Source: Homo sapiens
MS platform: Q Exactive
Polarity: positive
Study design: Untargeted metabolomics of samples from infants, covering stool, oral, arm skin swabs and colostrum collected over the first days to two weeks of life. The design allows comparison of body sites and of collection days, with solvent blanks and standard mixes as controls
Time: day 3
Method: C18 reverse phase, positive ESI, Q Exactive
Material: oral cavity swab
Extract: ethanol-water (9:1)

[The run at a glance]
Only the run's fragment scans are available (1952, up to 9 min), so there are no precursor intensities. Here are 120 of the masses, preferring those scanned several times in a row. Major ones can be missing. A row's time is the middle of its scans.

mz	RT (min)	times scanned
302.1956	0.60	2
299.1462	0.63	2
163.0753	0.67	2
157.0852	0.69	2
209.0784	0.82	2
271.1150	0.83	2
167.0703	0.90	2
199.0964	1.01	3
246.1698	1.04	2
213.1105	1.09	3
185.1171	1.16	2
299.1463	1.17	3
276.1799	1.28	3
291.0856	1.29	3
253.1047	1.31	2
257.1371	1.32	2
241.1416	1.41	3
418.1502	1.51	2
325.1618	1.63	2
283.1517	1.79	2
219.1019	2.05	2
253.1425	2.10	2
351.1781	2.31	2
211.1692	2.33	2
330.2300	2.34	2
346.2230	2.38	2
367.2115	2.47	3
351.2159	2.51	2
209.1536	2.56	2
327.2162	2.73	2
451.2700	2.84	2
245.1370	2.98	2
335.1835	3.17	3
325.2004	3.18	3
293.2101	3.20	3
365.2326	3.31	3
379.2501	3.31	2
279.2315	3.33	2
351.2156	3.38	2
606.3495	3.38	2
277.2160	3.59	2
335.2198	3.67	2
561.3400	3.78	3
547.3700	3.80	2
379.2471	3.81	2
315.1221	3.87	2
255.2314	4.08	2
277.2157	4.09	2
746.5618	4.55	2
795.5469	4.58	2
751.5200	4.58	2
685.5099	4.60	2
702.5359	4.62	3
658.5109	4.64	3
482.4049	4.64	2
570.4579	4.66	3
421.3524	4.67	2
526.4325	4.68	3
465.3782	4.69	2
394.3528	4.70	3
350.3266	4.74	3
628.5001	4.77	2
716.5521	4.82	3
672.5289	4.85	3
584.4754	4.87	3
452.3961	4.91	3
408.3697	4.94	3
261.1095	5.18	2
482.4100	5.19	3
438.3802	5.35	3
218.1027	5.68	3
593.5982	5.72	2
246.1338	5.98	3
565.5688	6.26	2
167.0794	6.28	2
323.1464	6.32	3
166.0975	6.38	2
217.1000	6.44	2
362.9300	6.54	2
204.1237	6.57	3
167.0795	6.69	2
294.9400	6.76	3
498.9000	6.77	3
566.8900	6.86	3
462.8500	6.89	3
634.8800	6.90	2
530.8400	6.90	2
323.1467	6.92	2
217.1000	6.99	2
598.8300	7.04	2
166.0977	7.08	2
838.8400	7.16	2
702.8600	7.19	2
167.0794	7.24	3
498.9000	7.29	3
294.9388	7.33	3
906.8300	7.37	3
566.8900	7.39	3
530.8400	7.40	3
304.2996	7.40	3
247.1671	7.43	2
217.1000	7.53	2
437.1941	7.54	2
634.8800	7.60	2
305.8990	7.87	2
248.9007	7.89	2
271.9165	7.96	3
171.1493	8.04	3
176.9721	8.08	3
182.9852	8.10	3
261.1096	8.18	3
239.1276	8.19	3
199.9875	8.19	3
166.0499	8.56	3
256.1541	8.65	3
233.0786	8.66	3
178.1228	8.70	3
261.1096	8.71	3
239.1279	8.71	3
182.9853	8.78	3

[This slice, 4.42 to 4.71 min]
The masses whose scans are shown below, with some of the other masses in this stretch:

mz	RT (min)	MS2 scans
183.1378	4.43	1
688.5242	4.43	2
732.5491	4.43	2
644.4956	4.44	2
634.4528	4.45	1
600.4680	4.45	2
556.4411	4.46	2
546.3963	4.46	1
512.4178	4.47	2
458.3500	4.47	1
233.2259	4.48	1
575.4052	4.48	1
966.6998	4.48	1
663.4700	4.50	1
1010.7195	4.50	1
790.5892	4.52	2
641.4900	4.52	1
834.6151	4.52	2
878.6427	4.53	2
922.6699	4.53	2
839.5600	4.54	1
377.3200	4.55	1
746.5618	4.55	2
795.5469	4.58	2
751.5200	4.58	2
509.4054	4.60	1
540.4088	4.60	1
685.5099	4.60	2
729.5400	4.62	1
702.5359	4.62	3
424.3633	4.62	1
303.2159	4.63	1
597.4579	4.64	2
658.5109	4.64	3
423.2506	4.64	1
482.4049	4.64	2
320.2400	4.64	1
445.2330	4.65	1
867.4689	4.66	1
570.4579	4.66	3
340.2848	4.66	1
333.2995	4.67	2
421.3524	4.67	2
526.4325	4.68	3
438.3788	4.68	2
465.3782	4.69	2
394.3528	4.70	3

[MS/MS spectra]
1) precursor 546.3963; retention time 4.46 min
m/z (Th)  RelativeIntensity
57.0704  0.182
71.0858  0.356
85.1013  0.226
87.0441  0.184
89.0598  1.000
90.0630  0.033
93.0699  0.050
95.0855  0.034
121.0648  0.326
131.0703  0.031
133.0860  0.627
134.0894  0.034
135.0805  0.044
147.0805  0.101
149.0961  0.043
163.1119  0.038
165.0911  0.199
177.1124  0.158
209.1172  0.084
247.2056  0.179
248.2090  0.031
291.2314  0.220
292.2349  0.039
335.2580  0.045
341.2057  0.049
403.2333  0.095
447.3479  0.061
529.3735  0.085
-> [M+NH4]+ of C29H52O8; a weak lead is CCCCCCCCCc1ccc(OCCOCCOCCOCCOCCOCCOCCO)cc1 or something close to it. Class: Benzene and substituted derivatives.
Fragment ions:
529.3735: C29H53O8+ (loss of NH3)
447.3479: C28H47O4+
403.2333: C20H35O8+
291.2314: C19H31O2+
247.2056: C17H27O+
209.1172: C12H17O3+
165.0911: C10H13O2+
149.0961: C10H13O+
147.0805: C10H11O+
135.0805: C9H11O+
121.0648: C8H9O+
93.0699: C7H9+
87.0441: C4H7O2+
85.1013: C6H13+
71.0858: C5H11+
57.0704: C4H9+
Possible structures for C29H52O8 [M+NH4]+ (probability):
CCCCCCCCCc1ccc(OCCOCCOCCOCCOCCOCCOCCO)cc1 (22%)
CCCCCCC(C)(C)c1ccc(OCCOCCOCCOCCOCCOCCOCCO)cc1 (18%)
none of these (60%)

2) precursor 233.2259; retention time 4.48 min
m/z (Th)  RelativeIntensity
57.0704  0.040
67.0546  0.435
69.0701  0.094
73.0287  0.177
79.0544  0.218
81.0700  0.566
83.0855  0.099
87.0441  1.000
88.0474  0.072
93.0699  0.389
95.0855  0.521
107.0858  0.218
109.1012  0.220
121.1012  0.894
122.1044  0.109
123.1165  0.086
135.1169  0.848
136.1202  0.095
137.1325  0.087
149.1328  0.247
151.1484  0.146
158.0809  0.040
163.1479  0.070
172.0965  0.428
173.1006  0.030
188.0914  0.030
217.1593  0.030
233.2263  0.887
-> The ion is C17H29+.
Fragment ions:
233.2263: C17H29+ precursor
163.1479: C12H19+ (loss of C5H10)
151.1484: C11H19+ (loss of C6H10)
149.1328: C11H17+ (loss of C6H12)
137.1325: C10H17+ (loss of C7H12)
135.1169: C10H15+ (loss of C7H14)
123.1165: C9H15+
121.1012: C9H13+
109.1012: C8H13+
107.0858: C8H11+
95.0855: C7H11+
93.0699: C7H9+
83.0855: C6H11+
81.0700: C6H9+
79.0544: C6H7+
69.0701: C5H9+
67.0546: C5H7+
Possible structures for C17H30O [M+H-H2O]+ (probability):
heptadeca-7,9,12-trien-6-ol, CCCCC=CCC=CC=CC(O)CCCCC (11%)
C=CCCCCCC(O)C=CC=CCCCCC (in silico) (4%)
none of these (85%)

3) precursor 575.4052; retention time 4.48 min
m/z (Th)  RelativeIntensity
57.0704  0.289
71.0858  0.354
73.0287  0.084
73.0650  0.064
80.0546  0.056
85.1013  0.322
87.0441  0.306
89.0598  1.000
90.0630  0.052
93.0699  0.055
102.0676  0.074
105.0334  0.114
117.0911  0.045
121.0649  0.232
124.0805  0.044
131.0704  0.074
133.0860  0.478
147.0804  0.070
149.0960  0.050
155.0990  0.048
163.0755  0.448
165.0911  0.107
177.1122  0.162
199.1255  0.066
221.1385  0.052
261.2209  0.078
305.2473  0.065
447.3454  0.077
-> Fragments with one fitting formula: 133.0860 C6H13O3+, 131.0704 C6H11O3+, 121.0649 C8H9O+, 93.0699 C7H9+, 89.0598 C4H9O2+, 87.0441 C4H7O2+, 85.1013 C6H13+, 73.0650 C4H9O+, 73.0287 C3H5O2+, 71.0858 C5H11+, 57.0704 C4H9+. Often a marker: 133.0860 (polyethylene glycol unit), 89.0598 (polyethylene glycol unit); isomers are possible. Ranked ion formulas (unconfirmed): C31H60O7P+ 0.18; C29H61NaO7P+ 0.10.

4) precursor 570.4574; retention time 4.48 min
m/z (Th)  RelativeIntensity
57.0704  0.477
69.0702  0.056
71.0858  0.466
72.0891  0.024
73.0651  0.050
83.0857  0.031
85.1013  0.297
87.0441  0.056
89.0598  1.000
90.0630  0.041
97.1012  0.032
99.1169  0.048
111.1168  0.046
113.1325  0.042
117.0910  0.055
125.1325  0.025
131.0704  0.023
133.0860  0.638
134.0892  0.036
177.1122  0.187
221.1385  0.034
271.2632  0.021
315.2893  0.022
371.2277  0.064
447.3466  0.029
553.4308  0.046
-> [M+NH4]+ of C29H60O9; a weak lead is CCCCCCCCCCCCCOCCOCCOCCOCCOCCOCCOCCOCCO or something close to it. Class: Organooxygen compounds.
Fragment ions:
553.4308: C29H61O9+ (loss of NH3)
371.2277: C16H35O9+
177.1122: C8H17O4+
133.0860: C6H13O3+
117.0910: C6H13O2+
113.1325: C8H17+
111.1168: C8H15+
99.1169: C7H15+
89.0598: C4H9O2+
87.0441: C4H7O2+
85.1013: C6H13+
73.0651: C4H9O+
71.0858: C5H11+
69.0702: C5H9+
57.0704: C4H9+
Possible structures for C29H60O9 [M+NH4]+ (probability):
CCCCCCCCCCCCCOCCOCCOCCOCCOCCOCCOCCOCCO (41%)
CC(C)CCCCCCCCCCOCCOCCOCCOCCOCCOCCOCCOCCO (10%)
none of these (49%)

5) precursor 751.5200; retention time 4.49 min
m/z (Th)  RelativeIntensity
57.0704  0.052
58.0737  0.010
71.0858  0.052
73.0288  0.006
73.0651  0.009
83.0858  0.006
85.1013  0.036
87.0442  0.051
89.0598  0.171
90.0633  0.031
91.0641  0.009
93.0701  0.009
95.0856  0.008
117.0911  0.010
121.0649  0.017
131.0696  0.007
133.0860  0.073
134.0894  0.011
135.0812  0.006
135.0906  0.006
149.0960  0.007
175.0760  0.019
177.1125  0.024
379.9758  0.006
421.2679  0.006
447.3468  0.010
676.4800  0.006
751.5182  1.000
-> Fragments with one fitting formula: 133.0860 C6H13O3+, 121.0649 C8H9O+, 117.0911 C6H13O2+, 93.0701 C7H9+, 89.0598 C4H9O2+, 87.0442 C4H7O2+, 85.1013 C6H13+, 73.0651 C4H9O+, 71.0858 C5H11+, 57.0704 C4H9+. Often a marker: 133.0860 (polyethylene glycol unit), 89.0598 (polyethylene glycol unit); isomers are possible. Ranked ion formulas (unconfirmed): C39H75O13+ 0.36.

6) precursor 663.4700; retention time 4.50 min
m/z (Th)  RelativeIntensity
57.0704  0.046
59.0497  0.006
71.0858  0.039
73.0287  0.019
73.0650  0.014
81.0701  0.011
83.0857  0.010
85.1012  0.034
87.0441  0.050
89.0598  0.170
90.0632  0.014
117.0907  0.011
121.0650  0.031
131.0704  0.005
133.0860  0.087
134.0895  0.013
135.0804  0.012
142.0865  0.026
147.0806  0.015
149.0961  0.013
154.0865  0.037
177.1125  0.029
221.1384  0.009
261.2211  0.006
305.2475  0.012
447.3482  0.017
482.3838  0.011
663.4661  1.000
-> Fragments with one fitting formula: 154.0865 C8H12NO2+, 142.0865 C7H12NO2+, 133.0860 C6H13O3+, 121.0650 C8H9O+, 89.0598 C4H9O2+, 87.0441 C4H7O2+, 85.1012 C6H13+, 83.0857 C6H11+, 81.0701 C6H9+, 73.0650 C4H9O+, 73.0287 C3H5O2+, 71.0858 C5H11+, 57.0704 C4H9+. Often a marker: 133.0860 (polyethylene glycol unit), 89.0598 (polyethylene glycol unit); isomers are possible.

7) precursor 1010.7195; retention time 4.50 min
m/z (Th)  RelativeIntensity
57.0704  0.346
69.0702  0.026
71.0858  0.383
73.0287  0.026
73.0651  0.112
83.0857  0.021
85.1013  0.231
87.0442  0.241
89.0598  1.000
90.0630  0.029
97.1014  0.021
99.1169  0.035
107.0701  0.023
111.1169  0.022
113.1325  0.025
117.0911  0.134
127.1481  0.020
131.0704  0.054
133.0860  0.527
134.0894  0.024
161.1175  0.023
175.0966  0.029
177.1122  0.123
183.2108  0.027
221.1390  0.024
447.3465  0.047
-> Likely formula C49H100O19 ([M+NH4]+, ion C49H104NO19+).
Fragment ions:
447.3465: C28H47O4+
177.1122: C8H17O4+
133.0860: C6H13O3+
131.0704: C6H11O3+
117.0911: C6H13O2+
89.0598: C4H9O2+
87.0442: C4H7O2+
85.1013: C6H13+
73.0651: C4H9O+
71.0858: C5H11+
57.0704: C4H9+
Possible structures for C49H100O19 [M+NH4]+ (probability):
CCCCCCCCCCCCCOCCOCCOCCOCCOCCOCCOCCOCCOCCOCCOCCOCCOCCOCCOCCOCCOCCOCCO (18%)
CC(C)CCCCCCCCCCOCCOCCOCCOCCOCCOCCOCCOCCOCCOCCOCCOCCOCCOCCOCCOCCOCCOCCO (5%)
none of these (77%)

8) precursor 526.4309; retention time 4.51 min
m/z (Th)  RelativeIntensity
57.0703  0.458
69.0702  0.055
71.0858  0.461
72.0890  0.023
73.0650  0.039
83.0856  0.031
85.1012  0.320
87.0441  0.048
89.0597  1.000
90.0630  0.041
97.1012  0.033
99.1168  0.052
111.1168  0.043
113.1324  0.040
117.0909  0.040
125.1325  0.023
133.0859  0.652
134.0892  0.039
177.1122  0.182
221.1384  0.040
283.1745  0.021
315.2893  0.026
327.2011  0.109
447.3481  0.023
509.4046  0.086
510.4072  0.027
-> [M+NH4]+ of C27H56O8; a weak lead is CCCCCCCCCCCCCOCCOCCOCCOCCOCCOCCOCCO or something close to it. Class: Organooxygen compounds.
Fragment ions:
509.4046: C27H57O8+ (loss of NH3)
327.2011: C14H31O8+
111.1168: C8H15+
99.1168: C7H15+
87.0441: C4H7O2+
85.1012: C6H13+
71.0858: C5H11+
69.0702: C5H9+
57.0703: C4H9+

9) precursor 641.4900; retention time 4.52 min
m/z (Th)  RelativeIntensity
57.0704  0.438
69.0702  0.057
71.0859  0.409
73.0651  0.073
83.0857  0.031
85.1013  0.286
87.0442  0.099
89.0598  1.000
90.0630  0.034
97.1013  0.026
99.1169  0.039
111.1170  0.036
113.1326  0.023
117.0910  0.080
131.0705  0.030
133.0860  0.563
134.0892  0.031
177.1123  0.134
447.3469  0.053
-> Fragments with one fitting formula: 133.0860 C6H13O3+, 117.0910 C6H13O2+, 89.0598 C4H9O2+, 87.0442 C4H7O2+, 85.1013 C6H13+, 73.0651 C4H9O+, 71.0859 C5H11+, 69.0702 C5H9+, 57.0704 C4H9+. Often a marker: 133.0860 (polyethylene glycol unit), 89.0598 (polyethylene glycol unit); isomers are possible.

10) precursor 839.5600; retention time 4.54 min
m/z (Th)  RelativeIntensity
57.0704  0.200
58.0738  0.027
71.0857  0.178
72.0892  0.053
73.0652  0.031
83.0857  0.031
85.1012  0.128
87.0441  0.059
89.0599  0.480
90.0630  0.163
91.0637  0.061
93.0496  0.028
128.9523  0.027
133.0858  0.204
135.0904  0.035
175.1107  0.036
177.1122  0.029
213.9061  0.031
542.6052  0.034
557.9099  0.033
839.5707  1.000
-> Ion formula probably C48H81NaO8P+. Another ion of the same compound would help confirm this.
Fragment ions:
87.0441: C4H7O2+
85.1012: C6H13+
83.0857: C6H11+
73.0652: C4H9O+
71.0857: C5H11+
57.0704: C4H9+

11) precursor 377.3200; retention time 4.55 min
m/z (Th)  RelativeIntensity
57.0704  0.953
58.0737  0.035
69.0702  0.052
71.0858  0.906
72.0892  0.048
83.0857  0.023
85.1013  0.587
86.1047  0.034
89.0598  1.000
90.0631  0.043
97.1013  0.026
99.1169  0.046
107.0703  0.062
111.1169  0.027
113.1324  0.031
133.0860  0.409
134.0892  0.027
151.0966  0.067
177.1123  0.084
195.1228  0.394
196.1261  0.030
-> Fragments with one fitting formula: 133.0860 C6H13O3+, 107.0703 C4H11O3+, 89.0598 C4H9O2+, 85.1013 C6H13+, 71.0858 C5H11+, 69.0702 C5H9+, 57.0704 C4H9+. Often a marker: 133.0860 (polyethylene glycol unit), 89.0598 (polyethylene glycol unit); isomers are possible.

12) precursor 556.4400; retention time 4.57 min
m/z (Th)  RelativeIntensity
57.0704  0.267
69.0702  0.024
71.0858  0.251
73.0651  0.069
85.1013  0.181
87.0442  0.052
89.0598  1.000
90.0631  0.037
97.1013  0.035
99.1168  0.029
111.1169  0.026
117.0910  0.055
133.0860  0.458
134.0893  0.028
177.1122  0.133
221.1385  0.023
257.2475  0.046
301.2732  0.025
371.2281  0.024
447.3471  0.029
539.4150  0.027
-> Likely Octaethylene glycol monododecyl ether, CCCCCCCCCCCCOCCOCCOCCOCCOCCOCCOCCOCCO or a close isomer (C28H58O9, [M+NH4]+). Class: Organooxygen compounds.
Fragment ions:
257.2475: C16H33O2+
177.1122: C8H17O4+
133.0860: C6H13O3+
117.0910: C6H13O2+
89.0598: C4H9O2+
87.0442: C4H7O2+
85.1013: C6H13+
73.0651: C4H9O+
71.0858: C5H11+
57.0704: C4H9+

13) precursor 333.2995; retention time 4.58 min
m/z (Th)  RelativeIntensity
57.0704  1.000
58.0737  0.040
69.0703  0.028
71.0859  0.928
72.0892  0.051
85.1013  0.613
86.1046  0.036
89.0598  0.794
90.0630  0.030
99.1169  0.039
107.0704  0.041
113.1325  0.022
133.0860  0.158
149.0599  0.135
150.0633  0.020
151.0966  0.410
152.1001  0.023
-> [M+H]+ of C19H40O4; a weak lead is 2-[2-(2-tridecoxyethoxy)ethoxy]ethanol, CCCCCCCCCCCCCOCCOCCOCCO or something close to it. Class: Organooxygen compounds.
Fragment ions:
151.0966: C6H15O4+
107.0704: C4H11O3+
85.1013: C6H13+
71.0859: C5H11+
57.0704: C4H9+

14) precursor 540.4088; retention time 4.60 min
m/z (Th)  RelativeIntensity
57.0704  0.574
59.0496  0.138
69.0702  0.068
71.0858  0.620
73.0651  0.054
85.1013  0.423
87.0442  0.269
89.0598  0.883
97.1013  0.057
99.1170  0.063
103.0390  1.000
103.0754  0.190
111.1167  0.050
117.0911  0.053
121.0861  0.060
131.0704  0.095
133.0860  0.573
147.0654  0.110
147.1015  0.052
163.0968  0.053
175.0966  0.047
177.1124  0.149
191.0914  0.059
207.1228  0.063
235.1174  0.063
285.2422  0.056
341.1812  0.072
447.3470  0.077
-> [M+NH4]+ of C27H54O9; a weak lead is CCCCCCCCCCCCCOCCOCCOCCOCCOCCOCCOCC(=O)O or something close to it. Class: Carboxylic acids and derivatives.
Fragment ions:
341.1812: C14H29O9+
285.2422: C17H33O3+
235.1174: C10H19O6+
207.1228: C9H19O5+
191.0914: C8H15O5+
177.1124: C8H17O4+
175.0966: C8H15O4+
163.0968: C7H15O4+
147.1015: C7H15O3+
147.0654: C6H11O4+
133.0860: C6H13O3+
131.0704: C6H11O3+
121.0861: C5H13O3+
117.0911: C6H13O2+
111.1167: C8H15+
103.0754: C5H11O2+
103.0390: C4H7O3+
99.1170: C7H15+
97.1013: C7H13+
89.0598: C4H9O2+
87.0442: C4H7O2+
85.1013: C6H13+
73.0651: C4H9O+
71.0858: C5H11+
69.0702: C5H9+
59.0496: C3H7O+
57.0704: C4H9+

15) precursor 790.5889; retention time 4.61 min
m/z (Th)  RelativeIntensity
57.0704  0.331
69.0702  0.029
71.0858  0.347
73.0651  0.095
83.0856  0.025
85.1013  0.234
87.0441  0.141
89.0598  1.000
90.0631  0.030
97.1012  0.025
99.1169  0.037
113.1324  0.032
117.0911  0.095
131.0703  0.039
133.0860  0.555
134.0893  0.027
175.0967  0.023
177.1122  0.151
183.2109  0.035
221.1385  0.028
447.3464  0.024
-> Likely formula C39H80O14 ([M+NH4]+, ion C39H84NO14+). Class: Organooxygen compounds.
Fragment ions:
177.1122: C8H17O4+
133.0860: C6H13O3+
117.0911: C6H13O2+
89.0598: C4H9O2+
87.0441: C4H7O2+
85.1013: C6H13+
73.0651: C4H9O+
71.0858: C5H11+
57.0704: C4H9+
Possible structures for C39H80O14 [M+NH4]+ (probability):
CCCCCCCCCCCCCOCCOCCOCCOCCOCCOCCOCCOCCOCCOCCOCCOCCOCCO (26%)
CC(C)CCCCCCCCCCOCCOCCOCCOCCOCCOCCOCCOCCOCCOCCOCCOCCOCCO (5%)
none of these (69%)

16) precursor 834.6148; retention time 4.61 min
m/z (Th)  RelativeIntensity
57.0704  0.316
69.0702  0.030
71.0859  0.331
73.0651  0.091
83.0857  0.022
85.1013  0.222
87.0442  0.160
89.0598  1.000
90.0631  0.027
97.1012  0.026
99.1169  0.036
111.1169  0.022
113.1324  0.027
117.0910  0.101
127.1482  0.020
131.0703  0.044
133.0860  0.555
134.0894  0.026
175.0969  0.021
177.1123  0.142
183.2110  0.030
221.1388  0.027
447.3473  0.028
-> Likely formula C41H84O15 ([M+NH4]+, ion C41H88NO15+). Class: Organooxygen compounds.
Fragment ions:
177.1123: C8H17O4+
133.0860: C6H13O3+
131.0703: C6H11O3+
117.0910: C6H13O2+
89.0598: C4H9O2+
87.0442: C4H7O2+
85.1013: C6H13+
73.0651: C4H9O+
71.0859: C5H11+
57.0704: C4H9+
Possible structures for C41H84O15 [M+NH4]+ (probability):
CCCCCCCCCCCCCOCCOCCOCCOCCOCCOCCOCCOCCOCCOCCOCCOCCOCCOCCO (28%)
CC(C)CCCCCCCCCCOCCOCCOCCOCCOCCOCCOCCOCCOCCOCCOCCOCCOCCOCCO (6%)
none of these (66%)

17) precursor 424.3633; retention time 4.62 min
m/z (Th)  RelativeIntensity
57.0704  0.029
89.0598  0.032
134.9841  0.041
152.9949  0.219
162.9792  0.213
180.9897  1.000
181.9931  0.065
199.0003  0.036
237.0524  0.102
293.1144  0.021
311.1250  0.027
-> Ion formula probably C22H50NO6+. Much of the strong signal is not assigned to this ion.

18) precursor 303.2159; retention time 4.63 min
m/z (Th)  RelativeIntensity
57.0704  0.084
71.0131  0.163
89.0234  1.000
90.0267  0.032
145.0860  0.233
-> [M+H]+ of C16H30O5; best candidate, uncertain: dibutyl 2-butoxybutanedioate, CCCCOC(=O)CC(OCCCC)C(=O)OCCCC.
Fragment ions:
145.0860: C7H13O3+
89.0234: C3H5O3+
71.0131: C3H3O2+
57.0704: C4H9+
Possible structures for C16H30O5 [M+H]+ (probability):
dibutyl 2-butoxybutanedioate, CCCCOC(=O)CC(OCCCC)C(=O)OCCCC (60%)
bis(2-methylpropyl) 2-(2-methylpropoxy)butanedioate, CC(C)COC(=O)CC(OCC(C)C)C(=O)OCC(C)C (9%)
none of these (31%)

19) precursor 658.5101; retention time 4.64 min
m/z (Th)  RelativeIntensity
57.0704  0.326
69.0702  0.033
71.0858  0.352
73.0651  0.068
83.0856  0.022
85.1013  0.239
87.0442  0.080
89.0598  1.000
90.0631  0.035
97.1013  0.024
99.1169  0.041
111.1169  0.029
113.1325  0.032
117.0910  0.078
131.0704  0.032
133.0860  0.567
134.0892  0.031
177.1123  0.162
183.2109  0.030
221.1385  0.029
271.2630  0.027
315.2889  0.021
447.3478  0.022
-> [M+NH4]+ of C33H68O11; a weak lead is C13-Alcohol-10-ethoxylate, CCCCCCCCCCCCCOCCOCCOCCOCCOCCOCCOCCOCCOCCOCCO or something close to it. Class: Organooxygen compounds.
Fragment ions:
177.1123: C8H17O4+
133.0860: C6H13O3+
117.0910: C6H13O2+
99.1169: C7H15+
89.0598: C4H9O2+
87.0442: C4H7O2+
85.1013: C6H13+
73.0651: C4H9O+
71.0858: C5H11+
57.0704: C4H9+
Possible structures for C33H68O11 [M+NH4]+ (probability):
C13-Alcohol-10-ethoxylate, CCCCCCCCCCCCCOCCOCCOCCOCCOCCOCCOCCOCCOCCOCCO (38%)
CC(C)CCCCCCCCCCOCCOCCOCCOCCOCCOCCOCCOCCOCCOCCO (4%)
none of these (58%)

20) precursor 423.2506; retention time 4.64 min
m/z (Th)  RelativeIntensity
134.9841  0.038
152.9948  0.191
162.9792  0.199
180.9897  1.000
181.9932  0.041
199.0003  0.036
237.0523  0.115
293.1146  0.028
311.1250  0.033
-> [M+H]+ of C20H39O7P; best candidate, uncertain: dibutyl 2-dibutoxyphosphorylbutanedioate, CCCCOC(=O)CC(C(=O)OCCCC)P(=O)(OCCCC)OCCCC. Class: Organic phosphonic acids and derivatives.
Fragment ions:
237.0523: C8H14O6P+
180.9897: C4H6O6P+
162.9792: C4H4O5P+
152.9948: C3H6O5P+
Possible structures for C20H39O7P [M+H]+ (probability):
dibutyl 2-dibutoxyphosphorylbutanedioate, CCCCOC(=O)CC(C(=O)OCCCC)P(=O)(OCCCC)OCCCC (63%)
none of these (37%)

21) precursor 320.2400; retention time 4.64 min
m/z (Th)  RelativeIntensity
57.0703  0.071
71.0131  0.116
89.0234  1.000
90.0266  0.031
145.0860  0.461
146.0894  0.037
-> Fragments with one fitting formula: 89.0234 C3H5O3+, 71.0131 C3H3O2+, 57.0703 C4H9+.

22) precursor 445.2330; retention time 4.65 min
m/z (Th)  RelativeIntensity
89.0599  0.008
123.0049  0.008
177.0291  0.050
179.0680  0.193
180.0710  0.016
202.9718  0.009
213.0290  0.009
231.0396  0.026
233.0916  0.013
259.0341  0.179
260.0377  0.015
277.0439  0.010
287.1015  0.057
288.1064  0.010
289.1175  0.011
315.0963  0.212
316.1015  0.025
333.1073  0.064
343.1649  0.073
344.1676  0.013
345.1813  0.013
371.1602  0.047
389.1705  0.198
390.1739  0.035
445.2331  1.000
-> Comes out with scan 20, and the two masses fit one molecule, C20H39O7P, as [M+H]+ there and [M+Na]+ here. [M+Na]+ of C20H39O7P; best candidate, uncertain: dibutyl 2-dibutoxyphosphorylbutanedioate, CCCCOC(=O)CC(C(=O)OCCCC)P(=O)(OCCCC)OCCCC. Class: Organic phosphonic acids and derivatives.
Fragment ions:
445.2331: C20H39NaO7P+ precursor
389.1705: C16H31NaO7P+ (loss of C4H8)
371.1602: C16H29NaO6P+ (loss of C4H10O)
343.1649: C15H29NaO5P+
333.1073: C12H23NaO7P+
315.0963: C12H21NaO6P+
289.1175: C11H23NaO5P+
287.1015: C11H21NaO5P+
277.0439: C8H15NaO7P+
259.0341: C8H13NaO6P+
233.0916: C8H19NaO4P+
231.0396: C7H13NaO5P+
213.0290: C7H11NaO4P+
202.9718: C4H5NaO6P+
179.0680: C8H12NaO3+
177.0291: C4H11NaO4P+
Possible structures for C20H39O7P [M+Na]+ (probability):
dibutyl 2-dibutoxyphosphorylbutanedioate, CCCCOC(=O)CC(C(=O)OCCCC)P(=O)(OCCCC)OCCCC (54%)
CC(C)COC(=O)CC(C(=O)OCC(C)C)P(=O)(OCC(C)C)OCC(C)C (in silico) (6%)
none of these (40%)

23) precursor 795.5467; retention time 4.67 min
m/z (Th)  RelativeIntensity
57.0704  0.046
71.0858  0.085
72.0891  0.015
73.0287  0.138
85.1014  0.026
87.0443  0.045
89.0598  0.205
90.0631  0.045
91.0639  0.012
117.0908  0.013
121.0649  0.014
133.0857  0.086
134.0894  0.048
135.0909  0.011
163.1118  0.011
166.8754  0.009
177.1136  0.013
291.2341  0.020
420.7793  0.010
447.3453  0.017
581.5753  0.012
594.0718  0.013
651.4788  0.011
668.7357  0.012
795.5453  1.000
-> Elutes with scan 15, and the two masses fit one molecule, C39H80O14, as [M+NH4]+ there and [M+Na]+ here. That would make the ion C39H80NaO14+.
Fragment ions:
795.5453: C39H80NaO14+ precursor
163.1118: C11H15O+
133.0857: C6H13O3+
121.0649: C8H9O+
117.0908: C6H13O2+
89.0598: C4H9O2+
87.0443: C4H7O2+
85.1014: C6H13+
73.0287: C3H5O2+
71.0858: C5H11+
57.0704: C4H9+

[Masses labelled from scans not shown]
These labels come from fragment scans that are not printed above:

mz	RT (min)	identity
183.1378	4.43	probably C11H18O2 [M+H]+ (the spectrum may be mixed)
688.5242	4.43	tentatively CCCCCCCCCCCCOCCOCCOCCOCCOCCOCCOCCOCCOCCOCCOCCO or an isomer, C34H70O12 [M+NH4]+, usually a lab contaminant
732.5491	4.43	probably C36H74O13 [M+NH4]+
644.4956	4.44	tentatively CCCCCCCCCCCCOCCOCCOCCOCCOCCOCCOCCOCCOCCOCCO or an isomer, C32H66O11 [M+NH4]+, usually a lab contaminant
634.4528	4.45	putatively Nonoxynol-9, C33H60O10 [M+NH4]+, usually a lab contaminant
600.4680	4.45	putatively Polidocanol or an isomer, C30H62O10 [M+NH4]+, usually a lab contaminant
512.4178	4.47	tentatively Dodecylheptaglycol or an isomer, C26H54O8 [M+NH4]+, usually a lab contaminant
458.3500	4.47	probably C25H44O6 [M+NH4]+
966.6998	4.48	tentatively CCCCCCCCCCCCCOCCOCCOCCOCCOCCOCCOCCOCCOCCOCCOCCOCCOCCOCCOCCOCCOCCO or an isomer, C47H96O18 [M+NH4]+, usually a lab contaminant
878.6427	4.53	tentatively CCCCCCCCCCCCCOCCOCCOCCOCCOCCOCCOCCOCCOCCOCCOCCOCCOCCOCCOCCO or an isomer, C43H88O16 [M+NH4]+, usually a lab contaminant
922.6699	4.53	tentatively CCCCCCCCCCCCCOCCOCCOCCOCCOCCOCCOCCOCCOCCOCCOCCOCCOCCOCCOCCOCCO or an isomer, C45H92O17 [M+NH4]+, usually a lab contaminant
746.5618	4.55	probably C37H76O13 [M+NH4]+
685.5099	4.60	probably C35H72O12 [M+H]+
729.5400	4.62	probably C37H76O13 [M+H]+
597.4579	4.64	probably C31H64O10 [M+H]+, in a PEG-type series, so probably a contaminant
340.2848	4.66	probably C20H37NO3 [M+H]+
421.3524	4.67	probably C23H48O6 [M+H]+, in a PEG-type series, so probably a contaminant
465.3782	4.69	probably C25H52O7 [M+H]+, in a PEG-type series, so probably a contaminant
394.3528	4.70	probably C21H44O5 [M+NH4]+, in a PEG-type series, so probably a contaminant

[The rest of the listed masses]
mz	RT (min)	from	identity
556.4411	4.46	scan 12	likely Octaethylene glycol monododecyl ether or an isomer, C28H58O9 [M+NH4]+, usually a lab contaminant
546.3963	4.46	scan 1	tentatively CCCCCCCCCc1ccc(OCCOCCOCCOCCOCCOCCOCCO)cc1 or an isomer, C29H52O8 [M+NH4]+, usually a lab contaminant
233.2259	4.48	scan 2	C17H29+
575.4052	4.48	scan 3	unlabelled
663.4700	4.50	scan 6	unlabelled
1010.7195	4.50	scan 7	probably C49H100O19 [M+NH4]+
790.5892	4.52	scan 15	probably C39H80O14 [M+NH4]+
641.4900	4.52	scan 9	unlabelled
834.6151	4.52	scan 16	probably C41H84O15 [M+NH4]+
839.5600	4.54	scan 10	tentatively C48H81NaO8P+
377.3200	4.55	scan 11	unlabelled
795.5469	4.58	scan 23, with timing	probably [M+Na]+ of the molecule that gives 790.5892 (C39H80O14)
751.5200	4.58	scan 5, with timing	probably [M+Na]+ of the molecule that gives 729.5400 (C37H76O13)
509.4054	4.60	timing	probably [M+H]+ of the molecule that gives 526.4325 (tentatively CCCCCCCCCCCCCOCCOCCOCCOCCOCCOCCOCCO or an isomer), usually a lab contaminant
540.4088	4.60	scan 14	tentatively CCCCCCCCCCCCCOCCOCCOCCOCCOCCOCCOCC(=O)O or an isomer, C27H54O9 [M+NH4]+, usually a lab contaminant
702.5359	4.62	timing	probably [M+NH4]+ of the molecule that gives 685.5099 (C35H72O12)
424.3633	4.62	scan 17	tentatively C22H50NO6+ (the spectrum may be mixed), in a PEG-type series, so probably a contaminant
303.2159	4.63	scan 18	tentatively dibutyl 2-butoxybutanedioate, C16H30O5 [M+H]+, usually a lab contaminant
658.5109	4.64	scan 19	tentatively C13-Alcohol-10-ethoxylate or an isomer, C33H68O11 [M+NH4]+, usually a lab contaminant
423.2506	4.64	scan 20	tentatively dibutyl 2-dibutoxyphosphorylbutanedioate, C20H39O7P [M+H]+, usually a lab contaminant
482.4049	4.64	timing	probably [M+NH4]+ of the molecule that gives 465.3782 (C25H52O7), in a PEG-type series, so probably a contaminant
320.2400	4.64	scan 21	unlabelled
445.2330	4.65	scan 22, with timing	probably [M+Na]+ of the molecule that gives 423.2506 (tentatively dibutyl 2-dibutoxyphosphorylbutanedioate), usually a lab contaminant
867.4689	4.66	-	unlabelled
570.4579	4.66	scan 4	tentatively CCCCCCCCCCCCCOCCOCCOCCOCCOCCOCCOCCOCCO or an isomer, C29H60O9 [M+NH4]+, usually a lab contaminant
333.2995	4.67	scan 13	tentatively 2-[2-(2-tridecoxyethoxy)ethoxy]ethanol or an isomer, C19H40O4 [M+H]+, usually a lab contaminant
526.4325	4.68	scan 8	tentatively CCCCCCCCCCCCCOCCOCCOCCOCCOCCOCCOCCO or an isomer, C27H56O8 [M+NH4]+, usually a lab contaminant
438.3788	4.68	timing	probably [M+NH4]+ of the molecule that gives 421.3524 (C23H48O6), in a PEG-type series, so probably a contaminant

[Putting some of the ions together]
- At 4.52 min, 2 masses probably come from one molecule, C39H80O14: 790.5892 [M+NH4]+ and 795.5469 [M+Na]+.
- At 4.60 min, 2 masses probably come from one molecule, C35H72O12: 685.5099 [M+H]+ and 702.5359 [M+NH4]+.
- At 4.62 min, 2 masses probably come from one molecule, C37H76O13: 729.5400 [M+H]+ and 751.5200 [M+Na]+.
- At 4.64 min, 2 masses probably come from one molecule, tentatively dibutyl 2-dibutoxyphosphorylbutanedioate (C20H39O7P), usually a lab contaminant: 423.2506 [M+H]+ and 445.2330 [M+Na]+.
- At 4.67 min, 2 masses probably come from one molecule, C23H48O6, in a PEG-type series, so probably a contaminant: 421.3524 [M+H]+ and 438.3788 [M+NH4]+.
- At 4.68 min, 2 masses probably come from one molecule, tentatively CCCCCCCCCCCCCOCCOCCOCCOCCOCCOCCOCCO or an isomer (C27H56O8), usually a lab contaminant: 526.4325 [M+NH4]+ and 509.4054 [M+H]+.
- At 4.69 min, 2 masses probably come from one molecule, C25H52O7, in a PEG-type series, so probably a contaminant: 465.3782 [M+H]+ and 482.4049 [M+NH4]+.